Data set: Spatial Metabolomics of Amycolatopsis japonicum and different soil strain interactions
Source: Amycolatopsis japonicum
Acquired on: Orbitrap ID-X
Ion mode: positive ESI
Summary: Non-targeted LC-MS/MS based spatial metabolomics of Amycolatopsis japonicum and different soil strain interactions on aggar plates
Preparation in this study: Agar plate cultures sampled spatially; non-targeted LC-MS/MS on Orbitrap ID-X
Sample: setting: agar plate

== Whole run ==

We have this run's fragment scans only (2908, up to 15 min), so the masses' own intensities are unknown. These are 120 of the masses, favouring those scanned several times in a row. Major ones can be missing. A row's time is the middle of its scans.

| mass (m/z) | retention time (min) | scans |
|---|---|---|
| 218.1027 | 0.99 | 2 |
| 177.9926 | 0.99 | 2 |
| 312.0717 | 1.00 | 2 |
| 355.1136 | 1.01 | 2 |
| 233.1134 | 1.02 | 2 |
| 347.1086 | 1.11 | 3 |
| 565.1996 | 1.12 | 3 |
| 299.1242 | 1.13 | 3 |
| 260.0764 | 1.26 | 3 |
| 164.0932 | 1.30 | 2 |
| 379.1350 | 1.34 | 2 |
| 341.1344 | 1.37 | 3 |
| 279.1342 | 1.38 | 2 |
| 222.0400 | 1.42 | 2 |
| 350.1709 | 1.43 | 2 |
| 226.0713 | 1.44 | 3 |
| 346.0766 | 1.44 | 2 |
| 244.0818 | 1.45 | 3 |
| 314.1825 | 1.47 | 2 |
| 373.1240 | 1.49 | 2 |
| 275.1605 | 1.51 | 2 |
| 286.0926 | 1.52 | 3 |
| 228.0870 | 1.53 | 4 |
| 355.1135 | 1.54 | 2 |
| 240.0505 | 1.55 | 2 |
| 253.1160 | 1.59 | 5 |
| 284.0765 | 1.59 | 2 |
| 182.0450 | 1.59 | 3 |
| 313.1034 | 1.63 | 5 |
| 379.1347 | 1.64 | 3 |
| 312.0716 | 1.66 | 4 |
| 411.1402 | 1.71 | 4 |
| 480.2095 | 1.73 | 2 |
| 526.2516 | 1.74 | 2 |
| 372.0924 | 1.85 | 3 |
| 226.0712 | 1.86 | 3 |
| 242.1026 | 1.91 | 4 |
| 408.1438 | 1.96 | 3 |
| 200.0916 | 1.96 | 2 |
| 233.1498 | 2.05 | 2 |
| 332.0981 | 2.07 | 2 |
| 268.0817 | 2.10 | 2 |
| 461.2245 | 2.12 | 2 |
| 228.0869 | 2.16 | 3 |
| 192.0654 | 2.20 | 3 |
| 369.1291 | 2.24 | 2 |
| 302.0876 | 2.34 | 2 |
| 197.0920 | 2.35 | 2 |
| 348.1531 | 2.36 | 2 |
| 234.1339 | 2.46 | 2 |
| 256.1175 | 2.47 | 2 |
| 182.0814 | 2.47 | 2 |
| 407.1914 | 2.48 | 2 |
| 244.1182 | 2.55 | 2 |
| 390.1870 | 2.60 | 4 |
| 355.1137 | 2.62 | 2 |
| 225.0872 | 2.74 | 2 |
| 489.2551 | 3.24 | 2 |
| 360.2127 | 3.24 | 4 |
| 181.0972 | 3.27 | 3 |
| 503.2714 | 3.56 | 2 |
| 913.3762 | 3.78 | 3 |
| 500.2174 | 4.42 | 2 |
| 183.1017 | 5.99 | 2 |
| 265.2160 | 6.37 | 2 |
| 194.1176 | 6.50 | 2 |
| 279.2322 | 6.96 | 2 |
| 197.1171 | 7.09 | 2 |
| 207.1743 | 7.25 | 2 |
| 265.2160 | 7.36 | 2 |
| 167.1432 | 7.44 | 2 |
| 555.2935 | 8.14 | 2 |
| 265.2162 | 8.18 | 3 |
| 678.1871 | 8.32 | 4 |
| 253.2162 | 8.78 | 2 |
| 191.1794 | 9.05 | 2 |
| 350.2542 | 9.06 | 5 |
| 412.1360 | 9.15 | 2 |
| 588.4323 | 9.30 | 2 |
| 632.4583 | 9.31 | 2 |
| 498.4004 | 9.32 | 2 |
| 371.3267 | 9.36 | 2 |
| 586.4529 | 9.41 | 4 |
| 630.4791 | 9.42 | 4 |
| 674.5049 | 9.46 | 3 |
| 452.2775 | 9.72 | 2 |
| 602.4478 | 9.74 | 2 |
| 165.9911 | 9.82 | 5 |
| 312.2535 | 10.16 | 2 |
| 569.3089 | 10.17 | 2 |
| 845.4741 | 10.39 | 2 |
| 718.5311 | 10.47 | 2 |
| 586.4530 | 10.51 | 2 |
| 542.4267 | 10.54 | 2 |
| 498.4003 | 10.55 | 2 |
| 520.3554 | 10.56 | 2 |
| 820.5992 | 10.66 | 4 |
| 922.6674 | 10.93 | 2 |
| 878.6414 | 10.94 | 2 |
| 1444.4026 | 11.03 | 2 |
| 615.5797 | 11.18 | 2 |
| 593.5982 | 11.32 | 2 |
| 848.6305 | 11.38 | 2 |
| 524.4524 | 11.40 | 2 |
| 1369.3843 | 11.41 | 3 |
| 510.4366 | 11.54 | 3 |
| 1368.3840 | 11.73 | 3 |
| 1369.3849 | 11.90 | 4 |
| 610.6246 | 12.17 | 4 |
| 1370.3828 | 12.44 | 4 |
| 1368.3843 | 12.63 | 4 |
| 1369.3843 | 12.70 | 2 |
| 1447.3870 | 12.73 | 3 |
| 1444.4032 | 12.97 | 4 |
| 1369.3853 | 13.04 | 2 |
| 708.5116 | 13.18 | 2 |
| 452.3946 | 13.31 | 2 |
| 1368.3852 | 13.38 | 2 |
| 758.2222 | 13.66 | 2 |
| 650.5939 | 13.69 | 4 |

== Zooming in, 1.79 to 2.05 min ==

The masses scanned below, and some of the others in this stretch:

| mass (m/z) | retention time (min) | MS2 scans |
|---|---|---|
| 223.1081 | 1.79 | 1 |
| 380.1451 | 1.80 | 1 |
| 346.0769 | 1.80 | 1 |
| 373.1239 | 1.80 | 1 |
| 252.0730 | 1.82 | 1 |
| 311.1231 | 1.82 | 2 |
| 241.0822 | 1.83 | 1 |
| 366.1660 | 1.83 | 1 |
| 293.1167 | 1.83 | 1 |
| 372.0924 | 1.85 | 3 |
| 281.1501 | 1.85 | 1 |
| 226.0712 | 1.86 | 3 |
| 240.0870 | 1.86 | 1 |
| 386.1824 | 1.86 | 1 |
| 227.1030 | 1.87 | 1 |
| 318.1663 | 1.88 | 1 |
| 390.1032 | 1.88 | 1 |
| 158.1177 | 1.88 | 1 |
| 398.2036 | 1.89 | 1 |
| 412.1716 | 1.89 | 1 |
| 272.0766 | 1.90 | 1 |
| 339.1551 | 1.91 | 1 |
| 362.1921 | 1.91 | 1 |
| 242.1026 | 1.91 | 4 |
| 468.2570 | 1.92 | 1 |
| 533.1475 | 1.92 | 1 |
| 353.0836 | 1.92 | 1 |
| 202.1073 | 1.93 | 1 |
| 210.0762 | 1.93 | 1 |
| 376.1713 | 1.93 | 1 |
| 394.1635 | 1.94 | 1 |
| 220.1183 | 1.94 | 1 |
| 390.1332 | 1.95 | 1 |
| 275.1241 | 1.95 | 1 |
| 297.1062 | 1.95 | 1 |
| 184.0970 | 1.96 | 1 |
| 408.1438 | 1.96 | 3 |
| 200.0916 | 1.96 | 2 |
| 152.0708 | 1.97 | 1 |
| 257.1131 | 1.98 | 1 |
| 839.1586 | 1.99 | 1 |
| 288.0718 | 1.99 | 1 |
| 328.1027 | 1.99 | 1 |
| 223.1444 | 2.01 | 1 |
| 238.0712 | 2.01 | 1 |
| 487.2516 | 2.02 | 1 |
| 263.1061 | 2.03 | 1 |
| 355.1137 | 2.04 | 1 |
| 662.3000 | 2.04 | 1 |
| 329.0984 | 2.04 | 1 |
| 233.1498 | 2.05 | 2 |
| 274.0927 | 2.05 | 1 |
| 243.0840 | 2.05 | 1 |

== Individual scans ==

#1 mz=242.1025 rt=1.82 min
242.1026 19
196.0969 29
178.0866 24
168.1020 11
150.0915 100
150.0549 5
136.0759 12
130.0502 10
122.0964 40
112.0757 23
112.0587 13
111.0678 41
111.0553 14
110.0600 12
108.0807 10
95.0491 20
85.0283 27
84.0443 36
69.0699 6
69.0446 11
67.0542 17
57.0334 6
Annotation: The ion is C11H16NO5+. Confidence 0.99.
Assigned peaks: 57.0334 C3H5O+ (C8H11NO4 lost); 67.0542 C5H7+ (C6H9NO5 lost); 69.0699 C5H9+ (C6H7NO5 lost); 84.0443 C4H6NO+ (C7H10O4 lost); 85.0283 C4H5O2+ (C7H11NO3 lost); 95.0491 C6H7O+ (C5H9NO4 lost); 108.0807 C7H10N+ (C4H6O5 lost); 110.0600 C6H8NO+ (C5H8O4 lost); 112.0757 C6H10NO+ (C5H6O4 lost); 122.0964 C8H12N+ (C3H4O5 lost); 130.0502 C5H8NO3+ (C6H8O2 lost); 136.0759 C8H10NO+ (C3H6O4 lost); 150.0549 C8H8NO2+ (C3H8O3 lost); 150.0915 C9H12NO+ (C2H4O4 lost); 168.1020 C9H14NO2+ (C2H2O3 lost); 178.0866 C10H12NO2+ (CH2O2 + H2O lost); 196.0969 C10H14NO3+ (CH2O2 lost); 242.1026 C11H16NO5+ (precursor)

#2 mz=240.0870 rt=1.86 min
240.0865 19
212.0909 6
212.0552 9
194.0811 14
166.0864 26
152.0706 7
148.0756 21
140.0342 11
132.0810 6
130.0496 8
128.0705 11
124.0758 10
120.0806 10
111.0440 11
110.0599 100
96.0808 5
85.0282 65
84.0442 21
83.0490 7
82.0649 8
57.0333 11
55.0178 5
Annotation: The ion is C11H14NO5+. Confidence 0.99.
Assigned peaks: 55.0178 C3H3O+ (C8H11NO4 lost); 57.0333 C3H5O+ (C8H9NO4 lost); 82.0649 C5H8N+ (C6H6O5 lost); 83.0490 C5H7O+ (C6H7NO4 lost); 84.0442 C4H6NO+ (C7H8O4 lost); 85.0282 C4H5O2+ (C7H9NO3 lost); 96.0808 C6H10N+ (C5H4O5 lost); 110.0599 C6H8NO+ (C5H6O4 lost); 111.0440 C6H7O2+ (C5H7NO3 lost); 120.0806 C8H10N+ (C3H4O5 lost); 124.0758 C7H10NO+ (C4H4O4 lost); 128.0705 C6H10NO2+ (C5H4O3 lost); 130.0496 C5H8NO3+ (C6H6O2 lost); 132.0810 C9H10N+ (C2H4O5 lost); 140.0342 C6H6NO3+ (C5H8O2 lost); 148.0756 C9H10NO+ (C2H4O4 lost); 152.0706 C8H10NO2+ (C3H4O3 lost); 166.0864 C9H12NO2+ (C2H2O3 lost); 194.0811 C10H12NO3+ (CH2O2 lost); 212.0552 C9H10NO5+ (C2H4 lost); 212.0909 C10H14NO4+ (CO lost); 240.0865 C11H14NO5+ (precursor)

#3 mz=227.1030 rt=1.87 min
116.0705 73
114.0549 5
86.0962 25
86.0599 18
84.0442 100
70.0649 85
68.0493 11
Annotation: Formula C10H14N2O4, ion [M+H]+. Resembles PyroGlu-Pro (O=C1CCC(C(=O)N2CCCC2C(=O)O)N1) but not peak for peak; possibly an isomer.
Assigned peaks: 70.0649 C4H8N+ (C6H7NO4 lost); 84.0442 C4H6NO+ (C6H9NO3 lost); 116.0705 C5H10NO2+ (C5H5NO2 lost)

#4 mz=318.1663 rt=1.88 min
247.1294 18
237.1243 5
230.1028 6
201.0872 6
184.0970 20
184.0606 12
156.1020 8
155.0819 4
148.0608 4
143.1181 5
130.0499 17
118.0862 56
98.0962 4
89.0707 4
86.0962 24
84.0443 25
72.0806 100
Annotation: Likely formula C13H23N3O6 ([M+H]+, ion C13H24N3O6+). Confidence 1.00.
Candidates for C13H23N3O6 [M+H]+, with the chance of each: CC(N)C(=O)NC(CCC(=O)NC(C(=O)O)C(C)C)C(=O)O (in silico), p=0.20; Ala-Glu-Val, CC(N)C(=O)NC(CCC(=O)O)C(=O)NC(C(=O)O)C(C)C, p=0.05; something else, p=0.75
Assigned peaks: 72.0806 C4H10N+; 84.0443 C4H6NO+; 86.0962 C5H12N+; 89.0707 C3H9N2O+; 98.0962 C6H12N+; 118.0862 C5H12NO2+; 130.0499 C5H8NO3+ (C8H16N2O3 lost); 143.1181 C7H15N2O+ (C6H9NO5 lost); 148.0608 C5H10NO4+ (C8H14N2O2 lost); 155.0819 C7H11N2O2+ (C6H13NO4 lost); 156.1020 C8H14NO2+ (C5H10N2O4 lost); 184.0606 C8H10NO4+ (C5H14N2O2 lost); 184.0970 C9H14NO3+ (C4H10N2O3 lost); 201.0872 C8H13N2O4+ (C5H11NO2 lost); 230.1028 C10H16NO5+ (C3H8N2O lost); 247.1294 C10H19N2O5+ (C3H5NO lost)

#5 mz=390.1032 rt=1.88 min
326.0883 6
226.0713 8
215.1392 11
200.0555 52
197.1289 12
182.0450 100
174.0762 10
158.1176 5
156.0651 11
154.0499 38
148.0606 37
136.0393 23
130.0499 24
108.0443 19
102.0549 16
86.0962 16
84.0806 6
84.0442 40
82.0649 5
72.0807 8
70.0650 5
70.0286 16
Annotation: Tentative composition C15H20NO11+. Confidence 0.88.
Assigned peaks: 70.0286 C3H4NO+; 70.0650 C4H8N+; 72.0807 C4H10N+; 82.0649 C5H8N+; 84.0442 C4H6NO+; 84.0806 C5H10N+; 86.0962 C5H12N+; 102.0549 C4H8NO2+; 108.0443 C6H6NO+; 130.0499 C5H8NO3+; 136.0393 C7H6NO2+; 148.0606 C5H10NO4+; 154.0499 C7H8NO3+; 156.0651 C7H10NO3+; 158.1176 C8H16NO2+; 174.0762 C7H12NO4+; 182.0450 C8H8NO4+; 200.0555 C8H10NO5+ (C7H10O6 lost); 226.0713 C10H12NO5+ (C5H8O6 lost)

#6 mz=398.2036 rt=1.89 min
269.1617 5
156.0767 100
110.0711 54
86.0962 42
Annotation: [M+H]+ of C17H27N5O6; a weak lead is CC(C)CC(NC(=O)C(N)CCC(=O)O)C(=O)NC(Cc1cnc[nH]1)C(=O)O or something close to it. Confidence 0.51.
Assigned peaks: 86.0962 C5H12N+; 110.0711 C5H8N3+; 156.0767 C6H10N3O2+

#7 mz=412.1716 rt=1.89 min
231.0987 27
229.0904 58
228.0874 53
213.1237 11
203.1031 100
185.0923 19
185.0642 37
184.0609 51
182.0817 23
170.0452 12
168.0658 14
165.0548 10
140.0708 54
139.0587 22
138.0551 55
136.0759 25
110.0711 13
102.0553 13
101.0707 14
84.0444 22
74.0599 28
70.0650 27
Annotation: Likely formula C18H25N3O8 ([M+H]+, ion C18H26N3O8+). Confidence 0.77.
Candidates for C18H25N3O8 [M+H]+, with the chance of each: Thr-Glu-Tyr, CC(O)C(N)C(=O)NC(CCC(=O)O)C(=O)NC(Cc1ccc(O)cc1)C(=O)O, p=0.15; Glu-Thr-Tyr, CC(O)C(NC(=O)C(N)CCC(=O)O)C(=O)NC(Cc1ccc(O)cc1)C(=O)O, p=0.11; something else, p=0.74
Assigned peaks: 70.0650 C4H8N+; 74.0599 C3H8NO+; 84.0444 C4H6NO+; 101.0707 C4H9N2O+; 102.0553 C4H8NO2+; 110.0711 C5H8N3+; 136.0759 C8H10NO+; 138.0551 C7H8NO2+; 140.0708 C7H10NO2+; 165.0548 C9H9O3+; 168.0658 C8H10NO3+; 170.0452 C7H8NO4+; 182.0817 C9H12NO3+; 184.0609 C8H10NO4+; 185.0923 C8H13N2O3+; 203.1031 C8H15N2O4+; 213.1237 C10H17N2O3+ (C8H9NO5 lost)

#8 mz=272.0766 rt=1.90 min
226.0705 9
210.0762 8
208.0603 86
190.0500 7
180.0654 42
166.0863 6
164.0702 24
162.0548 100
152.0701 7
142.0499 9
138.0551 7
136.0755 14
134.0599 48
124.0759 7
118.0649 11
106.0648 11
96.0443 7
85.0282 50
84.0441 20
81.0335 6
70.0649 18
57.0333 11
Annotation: Likely formula C11H13NO7 ([M+H]+, ion C11H14NO7+). Confidence 0.85. Class: Carboxylic acids and derivatives.
Assigned peaks: 57.0333 C3H5O+; 70.0649 C4H8N+; 81.0335 C5H5O+ (C6H9NO6 lost); 84.0441 C4H6NO+ (C7H8O6 lost); 85.0282 C4H5O2+ (C7H9NO5 lost); 96.0443 C5H6NO+ (C6H8O6 lost); 106.0648 C7H8N+ (C4H6O7 lost); 118.0649 C8H8N+ (C3H6O7 lost); 124.0759 C7H10NO+ (C4H4O6 lost); 134.0599 C8H8NO+ (C3H6O6 lost); 136.0755 C8H10NO+ (C3H4O6 lost); 138.0551 C7H8NO2+ (C4H6O5 lost); 142.0499 C6H8NO3+ (C5H6O4 lost); 152.0701 C8H10NO2+ (C3H4O5 lost); 162.0548 C9H8NO2+ (C2H6O5 lost); 164.0702 C9H10NO2+ (C2H4O5 lost); 166.0863 C9H12NO2+ (C2H2O5 lost); 180.0654 C9H10NO3+ (C2H4O4 lost); 190.0500 C10H8NO3+; 208.0603 C10H10NO4+ (CH2O2 + H2O lost); 210.0762 C10H12NO4+ (CH2O3 lost); 226.0705 C10H12NO5+ (CH2O2 lost)

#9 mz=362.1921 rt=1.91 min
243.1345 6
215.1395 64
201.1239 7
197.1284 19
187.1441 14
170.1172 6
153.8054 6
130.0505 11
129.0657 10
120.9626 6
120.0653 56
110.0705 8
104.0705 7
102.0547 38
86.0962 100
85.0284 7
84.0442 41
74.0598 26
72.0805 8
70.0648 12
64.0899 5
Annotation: Likely formula C15H27N3O7 ([M+H]+, ion C15H28N3O7+). Confidence 0.96. Class: Polypeptides.
Candidates for C15H27N3O7 [M+H]+, with the chance of each: Ile-Glu-Thr, CCC(C)C(N)C(=O)NC(CCC(=O)O)C(=O)NC(C(=O)O)C(C)O, p=0.25; Leu-Glu-Thr, CC(C)CC(N)C(=O)NC(CCC(=O)O)C(=O)NC(C(=O)O)C(C)O, p=0.05; something else, p=0.70
Assigned peaks: 70.0648 C4H8N+; 72.0805 C4H10N+; 74.0598 C3H8NO+; 84.0442 C4H6NO+; 85.0284 C4H5O2+; 86.0962 C5H12N+; 102.0547 C4H8NO2+; 104.0705 C4H10NO2+; 110.0705 C5H8N3+; 120.0653 C4H10NO3+; 129.0657 C5H9N2O2+; 130.0505 C5H8NO3+; 170.1172 C9H16NO2+ (C6H12N2O5 lost); 187.1441 C9H19N2O2+ (C6H9NO5 lost); 197.1284 C10H17N2O2+ (C5H11NO5 lost); 201.1239 C9H17N2O3+ (C6H11NO4 lost); 215.1395 C10H19N2O3+ (C5H9NO4 lost); 243.1345 C11H19N2O4+ (C4H9NO3 lost)

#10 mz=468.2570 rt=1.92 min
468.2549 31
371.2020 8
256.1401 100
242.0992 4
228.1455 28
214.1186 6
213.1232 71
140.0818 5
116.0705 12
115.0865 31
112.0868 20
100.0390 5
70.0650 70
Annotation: Likely formula C20H33N7O6 ([M+H]+, ion C20H34N7O6+). Confidence 1.00.
Assigned peaks: 70.0650 C4H8N+; 100.0390 C4H6NO2+; 112.0868 C5H10N3+; 115.0865 C5H11N2O+; 116.0705 C5H10NO2+; 140.0818 C6H10N3O+; 213.1232 C10H17N2O3+; 214.1186 C9H16N3O3+; 228.1455 C9H18N5O2+; 242.0992 C7H12N7O3+; 256.1401 C10H18N5O3+; 371.2020 C15H27N6O5+ (C5H7NO lost); 468.2549 C20H34N7O6+ (precursor)

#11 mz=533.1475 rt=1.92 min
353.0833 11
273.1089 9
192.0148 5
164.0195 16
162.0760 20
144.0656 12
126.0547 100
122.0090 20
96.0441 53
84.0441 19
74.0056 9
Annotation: Likely formula C18H32N2O12S2 ([M+H]+, ion C18H33N2O12S2+). Confidence 0.89.
Candidates for C18H32N2O12S2 [M+H]+, with the chance of each: CSSCC(NC(C)=O)C(=O)NC1C(OC2C(O)C(O)C(O)C(O)C2O)OC(CO)C(O)C1O (in silico), p=0.19; something else, p=0.81
Assigned peaks: 74.0056 C2H4NS+; 84.0441 C4H6NO+; 96.0441 C5H6NO+; 126.0547 C6H8NO2+; 144.0656 C6H10NO3+; 162.0760 C6H12NO4+; 192.0148 C6H10NO2S2+; 273.1089 C12H21N2OS2+; 353.0833 C12H21N2O6S2+ (C6H12O6 lost)

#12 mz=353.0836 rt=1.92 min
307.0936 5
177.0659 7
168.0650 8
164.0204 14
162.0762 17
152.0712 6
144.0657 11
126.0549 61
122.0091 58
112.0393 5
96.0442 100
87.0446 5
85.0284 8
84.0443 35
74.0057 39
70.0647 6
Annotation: Tentative composition C12H21N2O6S2+. Confidence 0.73.
Assigned peaks: 70.0647 C4H8N+; 74.0057 C2H4NS+; 84.0443 C4H6NO+; 85.0284 C4H5O2+; 87.0446 C4H7O2+; 96.0442 C5H6NO+; 112.0393 C5H6NO2+; 126.0549 C6H8NO2+; 144.0657 C6H10NO3+; 152.0712 C8H10NO2+; 162.0762 C6H12NO4+ (C6H9NO2S2 lost); 164.0204 C5H10NOS2+ (C7H11NO5 lost); 168.0650 C8H10NO3+ (C4H11NO3S2 lost); 177.0659 C9H9N2O2+

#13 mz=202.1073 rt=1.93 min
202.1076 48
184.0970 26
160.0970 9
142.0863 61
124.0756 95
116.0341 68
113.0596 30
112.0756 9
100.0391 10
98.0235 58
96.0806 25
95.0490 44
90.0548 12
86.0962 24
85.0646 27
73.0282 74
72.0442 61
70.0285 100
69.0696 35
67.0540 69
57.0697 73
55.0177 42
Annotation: The ion is C9H16NO4+. Confidence 1.00.
Assigned peaks: 55.0177 C3H3O+ (C6H13NO3 lost); 57.0697 C4H9+ (C5H7NO4 lost); 67.0540 C5H7+ (C4H9NO4 lost); 69.0696 C5H9+ (C4H7NO4 lost); 70.0285 C3H4NO+ (C6H12O3 lost); 72.0442 C3H6NO+ (C6H10O3 lost); 73.0282 C3H5O2+ (C6H11NO2 lost); 85.0646 C5H9O+ (C4H7NO3 lost); 86.0962 C5H12N+ (C4H4O4 lost); 90.0548 C3H8NO2+ (C6H8O2 lost); 95.0490 C6H7O+ (C3H9NO3 lost); 96.0806 C6H10N+ (C3H6O4 lost); 98.0235 C4H4NO2+ (C5H12O2 lost); 100.0391 C4H6NO2+ (C5H10O2 lost); 112.0756 C6H10NO+ (C3H6O3 lost); 113.0596 C6H9O2+ (C3H7NO2 lost); 116.0341 C4H6NO3+ (C5H10O lost); 124.0756 C7H10NO+ (C2H6O3 lost); 142.0863 C7H12NO2+ (C2H4O2 lost); 160.0970 C7H14NO3+ (C2H2O lost); 184.0970 C9H14NO3+ (H2O lost); 202.1076 C9H16NO4+ (precursor)

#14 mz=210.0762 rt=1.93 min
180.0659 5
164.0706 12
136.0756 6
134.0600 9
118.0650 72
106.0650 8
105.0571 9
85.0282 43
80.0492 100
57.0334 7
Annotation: The ion is C10H12NO4+. Confidence 1.00.
Assigned peaks: 57.0334 C3H5O+ (C7H7NO3 lost); 80.0492 C5H6N+ (C5H6O4 lost); 85.0282 C4H5O2+ (C6H7NO2 lost); 106.0650 C7H8N+ (C3H4O4 lost); 118.0650 C8H8N+ (C2H4O4 lost); 134.0600 C8H8NO+ (C2H4O3 lost); 136.0756 C8H10NO+ (C2H2O3 lost); 164.0706 C9H10NO2+ (CH2O2 lost); 180.0659 C9H10NO3+ (CH2O lost)

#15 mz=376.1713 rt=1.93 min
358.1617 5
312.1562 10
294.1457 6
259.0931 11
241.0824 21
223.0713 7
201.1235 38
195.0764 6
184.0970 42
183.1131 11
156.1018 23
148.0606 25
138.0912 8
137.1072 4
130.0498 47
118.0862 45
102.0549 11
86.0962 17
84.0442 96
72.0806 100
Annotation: Likely formula C15H25N3O8 ([M+H]+, ion C15H26N3O8+). Confidence 1.00. Class: Carboxylic acids and derivatives.
Candidates for C15H25N3O8 [M+H]+, with the chance of each: Glu-Glu-Val, CC(C)C(NC(=O)C(CCC(=O)O)NC(=O)C(N)CCC(=O)O)C(=O)O, p=0.06; CC(C)C(NC(=O)CCC(N)C(=O)NC(CCC(=O)O)C(=O)O)C(=O)O (in silico), p=0.05; something else, p=0.89
Assigned peaks: 72.0806 C4H10N+; 84.0442 C4H6NO+; 86.0962 C5H12N+; 102.0549 C4H8NO2+; 118.0862 C5H12NO2+; 130.0498 C5H8NO3+; 137.1072 C8H13N2+; 138.0912 C8H12NO+; 148.0606 C5H10NO4+; 156.1018 C8H14NO2+; 183.1131 C9H15N2O2+ (C6H11NO6 lost); 184.0970 C9H14NO3+ (C6H12N2O5 lost); 195.0764 C9H11N2O3+ (C6H15NO5 lost); 201.1235 C9H17N2O3+ (C6H9NO5 lost); 241.0824 C10H13N2O5+ (C5H13NO3 lost); 259.0931 C10H15N2O6+ (C5H11NO2 lost); 358.1617 C15H24N3O7+ (H2O lost)

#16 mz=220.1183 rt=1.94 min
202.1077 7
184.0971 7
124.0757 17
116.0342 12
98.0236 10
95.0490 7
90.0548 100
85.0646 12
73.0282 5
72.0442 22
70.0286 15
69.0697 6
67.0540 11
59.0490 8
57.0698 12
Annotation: Putatively pantothenic acid (C9H17NO5, [M+H]+): CC(C)(CO)C(O)C(=O)NCCC(=O)O A positional isomer or stereoisomer could give the same spectrum.
Assigned peaks: 57.0698 C4H9+ (C5H9NO5 lost); 59.0490 C3H7O+ (C6H11NO4 lost); 67.0540 C5H7+ (C4H11NO5 lost); 69.0697 C5H9+ (C4H9NO5 lost); 70.0286 C3H4NO+ (C6H14O4 lost); 72.0442 C3H6NO+ (C6H12O4 lost); 73.0282 C3H5O2+ (C6H13NO3 lost); 85.0646 C5H9O+ (C4H9NO4 lost); 90.0548 C3H8NO2+ (C6H10O3 lost); 95.0490 C6H7O+; 98.0236 C4H4NO2+; 116.0342 C4H6NO3+ from *C(=O)NCCC(=O)O; 124.0757 C7H10NO+; 184.0971 C9H14NO3+ (2 H2O lost); 202.1077 C9H16NO4+ (H2O lost)

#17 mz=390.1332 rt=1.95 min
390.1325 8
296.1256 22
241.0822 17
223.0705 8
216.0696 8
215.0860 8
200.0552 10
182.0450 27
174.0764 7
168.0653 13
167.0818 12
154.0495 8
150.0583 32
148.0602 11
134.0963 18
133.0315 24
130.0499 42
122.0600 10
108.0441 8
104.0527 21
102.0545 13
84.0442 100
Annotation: The ion is C15H24N3O7S+. Confidence 0.93.
Assigned peaks: 84.0442 C4H6NO+; 102.0545 C4H8NO2+; 104.0527 C4H10NS+; 108.0441 C6H6NO+; 122.0600 C7H8NO+; 130.0499 C5H8NO3+; 133.0315 C5H9O2S+; 134.0963 C9H12N+; 148.0602 C5H10NO4+; 150.0583 C5H12NO2S+; 154.0495 C7H8NO3+; 167.0818 C8H11N2O2+; 168.0653 C8H10NO3+; 174.0764 C7H12NO4+; 182.0450 C8H8NO4+; 200.0552 C8H10NO5+ (C7H14N2O2S lost); 216.0696 C9H14NO3S+ (C6H10N2O4 lost); 223.0705 C10H11N2O4+ (C5H13NO3S lost); 241.0822 C10H13N2O5+ (C5H11NO2S lost); 390.1325 C15H24N3O7S+ (precursor)

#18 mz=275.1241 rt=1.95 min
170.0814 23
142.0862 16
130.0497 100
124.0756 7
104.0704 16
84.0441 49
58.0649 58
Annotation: Likely formula C11H18N2O6 ([M+H]+, ion C11H19N2O6+). Confidence 0.99. Class: Carboxylic acids and derivatives.
Candidates for C11H18N2O6 [M+H]+, with the chance of each: CCC(NC(=O)CCC(NC(C)=O)C(=O)O)C(=O)O (in silico), p=0.22; something else, p=0.78
Assigned peaks: 58.0649 C3H8N+; 84.0441 C4H6NO+ (C7H13NO5 lost); 104.0704 C4H10NO2+ (C7H9NO4 lost); 124.0756 C7H10NO+ (C4H9NO5 lost); 130.0497 C5H8NO3+ (C6H11NO3 lost); 142.0862 C7H12NO2+ (C4H7NO4 lost); 170.0814 C8H12NO3+ (C3H7NO3 lost)

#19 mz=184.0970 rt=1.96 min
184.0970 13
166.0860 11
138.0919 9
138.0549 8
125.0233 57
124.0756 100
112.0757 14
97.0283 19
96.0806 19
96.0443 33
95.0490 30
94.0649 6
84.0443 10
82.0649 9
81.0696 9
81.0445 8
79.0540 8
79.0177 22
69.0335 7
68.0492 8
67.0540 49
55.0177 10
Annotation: Comes out with scan 16, and together they fit one molecule, C9H17NO5, as [M+H]+ there and [M+H-2H2O]+ here. So this ion is probably C9H14NO3+.
Assigned peaks: 55.0177 C3H3O+ (C6H11NO2 lost); 67.0540 C5H7+ (C4H7NO3 lost); 68.0492 C4H6N+ (C5H8O3 lost); 69.0335 C4H5O+ (C5H9NO2 lost); 79.0177 C5H3O+ (C4H11NO2 lost); 79.0540 C6H7+ (C3H7NO3 lost); 81.0696 C6H9+ (C3H5NO3 lost); 82.0649 C5H8N+ (C4H6O3 lost); 84.0443 C4H6NO+ (C5H8O2 lost); 94.0649 C6H8N+ (C3H6O3 lost); 95.0490 C6H7O+ (C3H7NO2 lost); 96.0443 C5H6NO+ (C4H8O2 lost); 96.0806 C6H10N+ (C3H4O3 lost); 97.0283 C5H5O2+ (C4H9NO lost); 112.0757 C6H10NO+ (C3H4O2 lost); 124.0756 C7H10NO+ (C2H4O2 lost); 125.0233 C6H5O3+ (C3H9N lost); 138.0549 C7H8NO2+ (C2H6O lost); 138.0919 C8H12NO+ (CH2O2 lost); 166.0860 C9H12NO2+ (H2O lost); 184.0970 C9H14NO3+ (precursor)

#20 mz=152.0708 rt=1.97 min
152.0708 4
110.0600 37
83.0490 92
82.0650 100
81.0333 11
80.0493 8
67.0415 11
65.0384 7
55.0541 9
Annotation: The ion is C8H10NO2+. Confidence 1.00.
Assigned peaks: 55.0541 C4H7+ (C4H3NO2 lost); 65.0384 C5H5+ (C3H5NO2 lost); 80.0493 C5H6N+ (C3H4O2 lost); 81.0333 C5H5O+ (C3H5NO lost); 82.0650 C5H8N+ (C3H2O2 lost); 83.0490 C5H7O+ (C3H3NO lost); 110.0600 C6H8NO+ (C2H2O lost); 152.0708 C8H10NO2+ (precursor)

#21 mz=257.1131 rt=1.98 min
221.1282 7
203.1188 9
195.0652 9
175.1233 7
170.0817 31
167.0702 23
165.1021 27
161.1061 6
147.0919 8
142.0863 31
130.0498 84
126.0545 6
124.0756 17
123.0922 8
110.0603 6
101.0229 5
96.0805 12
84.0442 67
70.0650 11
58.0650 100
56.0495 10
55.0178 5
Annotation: The ion is C11H17N2O5+. Confidence 0.96.
Assigned peaks: 55.0178 C3H3O+; 56.0495 C3H6N+; 58.0650 C3H8N+ (C8H9NO5 lost); 70.0650 C4H8N+ (C7H9NO5 lost); 84.0442 C4H6NO+ (C7H11NO4 lost); 96.0805 C6H10N+ (C5H7NO5 lost); 101.0229 C4H5O3+ (C7H12N2O2 lost); 110.0603 C6H8NO+ (C5H9NO4 lost); 123.0922 C7H11N2+ (C4H6O5 lost); 124.0756 C7H10NO+ (C4H7NO4 lost); 126.0545 C6H8NO2+ (C5H9NO3 lost); 130.0498 C5H8NO3+ (C6H9NO2 lost); 142.0863 C7H12NO2+ (C4H5NO3 lost); 147.0919 C9H11N2+ (C2H6O5 lost); 161.1061 C10H13N2+ (CH4O5 lost); 165.1021 C9H13N2O+ (C2H4O4 lost); 167.0702 C9H11O3+ (C2H6N2O2 lost); 170.0817 C8H12NO3+ (C3H5NO2 lost); 195.0652 C10H11O4+ (CH6N2O lost)

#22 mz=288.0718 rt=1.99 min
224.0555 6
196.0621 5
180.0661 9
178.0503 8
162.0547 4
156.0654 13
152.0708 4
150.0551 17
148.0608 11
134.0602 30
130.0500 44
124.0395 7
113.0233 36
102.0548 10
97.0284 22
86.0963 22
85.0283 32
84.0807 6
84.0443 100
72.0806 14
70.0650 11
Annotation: Tentative composition C11H14NO8+. Confidence 0.81. Class: Carboxylic acids and derivatives.
Assigned peaks: 70.0650 C4H8N+; 72.0806 C4H10N+; 84.0443 C4H6NO+; 84.0807 C5H10N+; 85.0283 C4H5O2+; 97.0284 C5H5O2+ (C6H9NO6 lost); 102.0548 C4H8NO2+ (C7H6O6 lost); 113.0233 C5H5O3+ (C6H9NO5 lost); 124.0395 C6H6NO2+ (C5H8O6 lost); 130.0500 C5H8NO3+ (C6H6O5 lost); 134.0602 C8H8NO+ (C3H6O7 lost); 148.0608 C5H10NO4+ (C6H4O4 lost); 150.0551 C8H8NO2+ (C3H6O6 lost); 152.0708 C8H10NO2+ (C3H4O6 lost); 156.0654 C7H10NO3+ (C4H4O5 lost); 162.0547 C9H8NO2+ (C2H6O6 lost); 178.0503 C9H8NO3+ (C2H6O5 lost); 180.0661 C9H10NO3+ (C2H4O5 lost); 224.0555 C10H10NO5+ (CH2O2 + H2O lost)

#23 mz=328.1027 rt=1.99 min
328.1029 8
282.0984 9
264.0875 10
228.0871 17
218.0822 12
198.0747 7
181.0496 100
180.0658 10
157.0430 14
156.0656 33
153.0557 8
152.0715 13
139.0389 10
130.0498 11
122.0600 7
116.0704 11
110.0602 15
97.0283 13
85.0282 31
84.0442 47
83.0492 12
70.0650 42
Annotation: Likely formula C14H17NO8 ([M+H]+, ion C14H18NO8+). Confidence 0.93.
Assigned peaks: 70.0650 C4H8N+; 83.0492 C5H7O+; 84.0442 C4H6NO+; 85.0282 C4H5O2+; 97.0283 C5H5O2+; 110.0602 C6H8NO+; 116.0704 C5H10NO2+; 122.0600 C7H8NO+; 130.0498 C5H8NO3+ (C9H10O5 lost); 139.0389 C7H7O3+ (C7H11NO5 lost); 156.0656 C7H10NO3+ (C7H8O5 lost); 180.0658 C9H10NO3+ (C5H8O5 lost); 181.0496 C9H9O4+ (C5H9NO4 lost); 228.0871 C10H14NO5+ (C4H4O3 lost); 328.1029 C14H18NO8+ (precursor)

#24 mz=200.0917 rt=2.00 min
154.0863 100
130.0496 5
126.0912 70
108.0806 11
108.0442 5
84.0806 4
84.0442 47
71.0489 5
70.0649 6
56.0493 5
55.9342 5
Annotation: The ion is C9H14NO4+. Confidence 0.99. Class: Carboxylic acids and derivatives.
Assigned peaks: 56.0493 C3H6N+ (C6H8O4 lost); 70.0649 C4H8N+ (C5H6O4 lost); 71.0489 C4H7O+ (C5H7NO3 lost); 84.0442 C4H6NO+ (C5H8O3 lost); 84.0806 C5H10N+ (C4H4O4 lost); 108.0442 C6H6NO+ (C3H8O3 lost); 108.0806 C7H10N+ (C2H4O4 lost); 126.0912 C7H12NO+ (C2H2O3 lost); 130.0496 C5H8NO3+ (C4H6O lost); 154.0863 C8H12NO2+ (CH2O2 lost)

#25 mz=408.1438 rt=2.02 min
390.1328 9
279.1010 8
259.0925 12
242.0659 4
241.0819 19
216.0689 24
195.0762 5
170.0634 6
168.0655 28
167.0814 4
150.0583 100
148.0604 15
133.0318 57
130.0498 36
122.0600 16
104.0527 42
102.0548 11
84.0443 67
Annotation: Likely formula C15H25N3O8S ([M+H]+, ion C15H26N3O8S+). Confidence 1.00.
Candidates for C15H25N3O8S [M+H]+, with the chance of each: gamma-Glutamyl-gamma-glutamyl-methionine, CSCCC(NC(=O)CCC(NC(=O)CCC(N)C(=O)O)C(=O)O)C(=O)O, p=0.23; CSCCC(NC(=O)CCC(N)C(=O)NC(CCC(=O)O)C(=O)O)C(=O)O (in silico), p=0.03; something else, p=0.74
Assigned peaks: 84.0443 C4H6NO+; 102.0548 C4H8NO2+; 104.0527 C4H10NS+; 122.0600 C7H8NO+; 130.0498 C5H8NO3+; 133.0318 C5H9O2S+; 148.0604 C5H10NO4+; 150.0583 C5H12NO2S+; 167.0814 C8H11N2O2+; 168.0655 C8H10NO3+; 170.0634 C8H12NOS+; 195.0762 C9H11N2O3+; 216.0689 C9H14NO3S+ (C6H12N2O5 lost); 241.0819 C10H13N2O5+ (C5H13NO3S lost); 242.0659 C10H12NO6+ (C5H14N2O2S lost); 259.0925 C10H15N2O6+ (C5H11NO2S lost); 279.1010 C10H19N2O5S+ (C5H7NO3 lost); 390.1328 C15H24N3O7S+ (H2O lost)

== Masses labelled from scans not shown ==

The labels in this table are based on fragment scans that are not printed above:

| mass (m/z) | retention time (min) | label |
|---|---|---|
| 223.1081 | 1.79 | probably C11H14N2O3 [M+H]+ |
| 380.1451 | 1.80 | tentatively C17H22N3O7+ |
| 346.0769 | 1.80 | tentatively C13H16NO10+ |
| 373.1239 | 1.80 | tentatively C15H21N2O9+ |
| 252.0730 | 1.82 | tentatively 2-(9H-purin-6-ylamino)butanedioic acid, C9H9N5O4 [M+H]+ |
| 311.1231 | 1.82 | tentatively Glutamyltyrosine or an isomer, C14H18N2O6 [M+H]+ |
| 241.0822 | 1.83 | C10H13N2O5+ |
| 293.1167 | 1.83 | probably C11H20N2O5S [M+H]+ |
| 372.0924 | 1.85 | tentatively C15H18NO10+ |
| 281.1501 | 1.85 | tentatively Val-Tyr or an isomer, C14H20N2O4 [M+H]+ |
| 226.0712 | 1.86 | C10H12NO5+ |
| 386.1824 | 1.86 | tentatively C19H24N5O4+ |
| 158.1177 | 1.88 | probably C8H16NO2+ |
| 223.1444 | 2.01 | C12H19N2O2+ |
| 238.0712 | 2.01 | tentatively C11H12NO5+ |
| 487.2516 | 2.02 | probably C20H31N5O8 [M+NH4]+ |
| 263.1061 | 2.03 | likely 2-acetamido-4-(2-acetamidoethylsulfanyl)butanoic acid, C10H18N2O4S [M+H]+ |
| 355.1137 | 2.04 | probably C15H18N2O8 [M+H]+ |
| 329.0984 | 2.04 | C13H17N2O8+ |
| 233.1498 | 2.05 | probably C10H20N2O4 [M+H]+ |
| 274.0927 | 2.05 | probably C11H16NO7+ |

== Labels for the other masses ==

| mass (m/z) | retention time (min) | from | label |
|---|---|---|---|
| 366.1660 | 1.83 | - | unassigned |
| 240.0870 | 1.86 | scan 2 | C11H14NO5+ |
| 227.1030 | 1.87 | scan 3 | tentatively PyroGlu-Pro or an isomer, C10H14N2O4 [M+H]+ |
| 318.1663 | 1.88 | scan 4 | probably C13H23N3O6 [M+H]+ |
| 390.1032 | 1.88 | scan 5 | tentatively C15H20NO11+ |
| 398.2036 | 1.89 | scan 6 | tentatively CC(C)CC(NC(=O)C(N)CCC(=O)O)C(=O)NC(Cc1cnc[nH]1)C(=O)O or an isomer, C17H27N5O6 [M+H]+ |
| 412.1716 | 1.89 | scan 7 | probably C18H25N3O8 [M+H]+ |
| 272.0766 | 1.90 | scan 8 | probably C11H13NO7 [M+H]+ |
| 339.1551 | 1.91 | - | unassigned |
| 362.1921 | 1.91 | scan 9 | probably C15H27N3O7 [M+H]+ |
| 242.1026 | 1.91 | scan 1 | C11H16NO5+ |
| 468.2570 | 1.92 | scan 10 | probably C20H33N7O6 [M+H]+ |
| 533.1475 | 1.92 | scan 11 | probably C18H32N2O12S2 [M+H]+ |
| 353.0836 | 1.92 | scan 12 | tentatively C12H21N2O6S2+ |
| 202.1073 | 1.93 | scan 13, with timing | probably [M+H-H2O]+ of the molecule that gives 220.1183 (putatively pantothenic acid) |
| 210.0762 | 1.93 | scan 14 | C10H12NO4+ |
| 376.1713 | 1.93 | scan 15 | probably C15H25N3O8 [M+H]+ |
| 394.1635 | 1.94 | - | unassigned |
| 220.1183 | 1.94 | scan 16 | putatively pantothenic acid, C9H17NO5 [M+H]+ |
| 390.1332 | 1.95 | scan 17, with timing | probably [M+H-H2O]+ of the molecule that gives 408.1438 (C15H25N3O8S) |
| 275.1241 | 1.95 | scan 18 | probably C11H18N2O6 [M+H]+ |
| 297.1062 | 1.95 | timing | probably [M+Na]+ of the molecule that gives 275.1241 (C11H18N2O6) |
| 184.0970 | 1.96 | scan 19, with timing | probably [M+H-2H2O]+ of the molecule that gives 220.1183 (putatively pantothenic acid) |
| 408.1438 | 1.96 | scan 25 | probably C15H25N3O8S [M+H]+ |
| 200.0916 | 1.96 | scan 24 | C9H14NO4+ |
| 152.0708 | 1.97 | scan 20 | C8H10NO2+ |
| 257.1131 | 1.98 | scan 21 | C11H17N2O5+ |
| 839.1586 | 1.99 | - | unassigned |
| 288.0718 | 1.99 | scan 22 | tentatively C11H14NO8+ |
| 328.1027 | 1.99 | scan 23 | probably C14H17NO8 [M+H]+ |
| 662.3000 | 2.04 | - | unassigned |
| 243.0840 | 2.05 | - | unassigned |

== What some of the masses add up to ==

- At 1.94 min, 3 masses probably come from one molecule, putatively pantothenic acid (C9H17NO5): 220.1183 [M+H]+, 202.1073 [M+H-H2O]+ and 184.0970 [M+H-2H2O]+.
- At 1.95 min, 2 masses probably come from one molecule, C11H18N2O6: 275.1241 [M+H]+ and 297.1062 [M+Na]+.
- At 1.96 min, 2 masses probably come from one molecule, C15H25N3O8S: 408.1438 [M+H]+ and 390.1332 [M+H-H2O]+.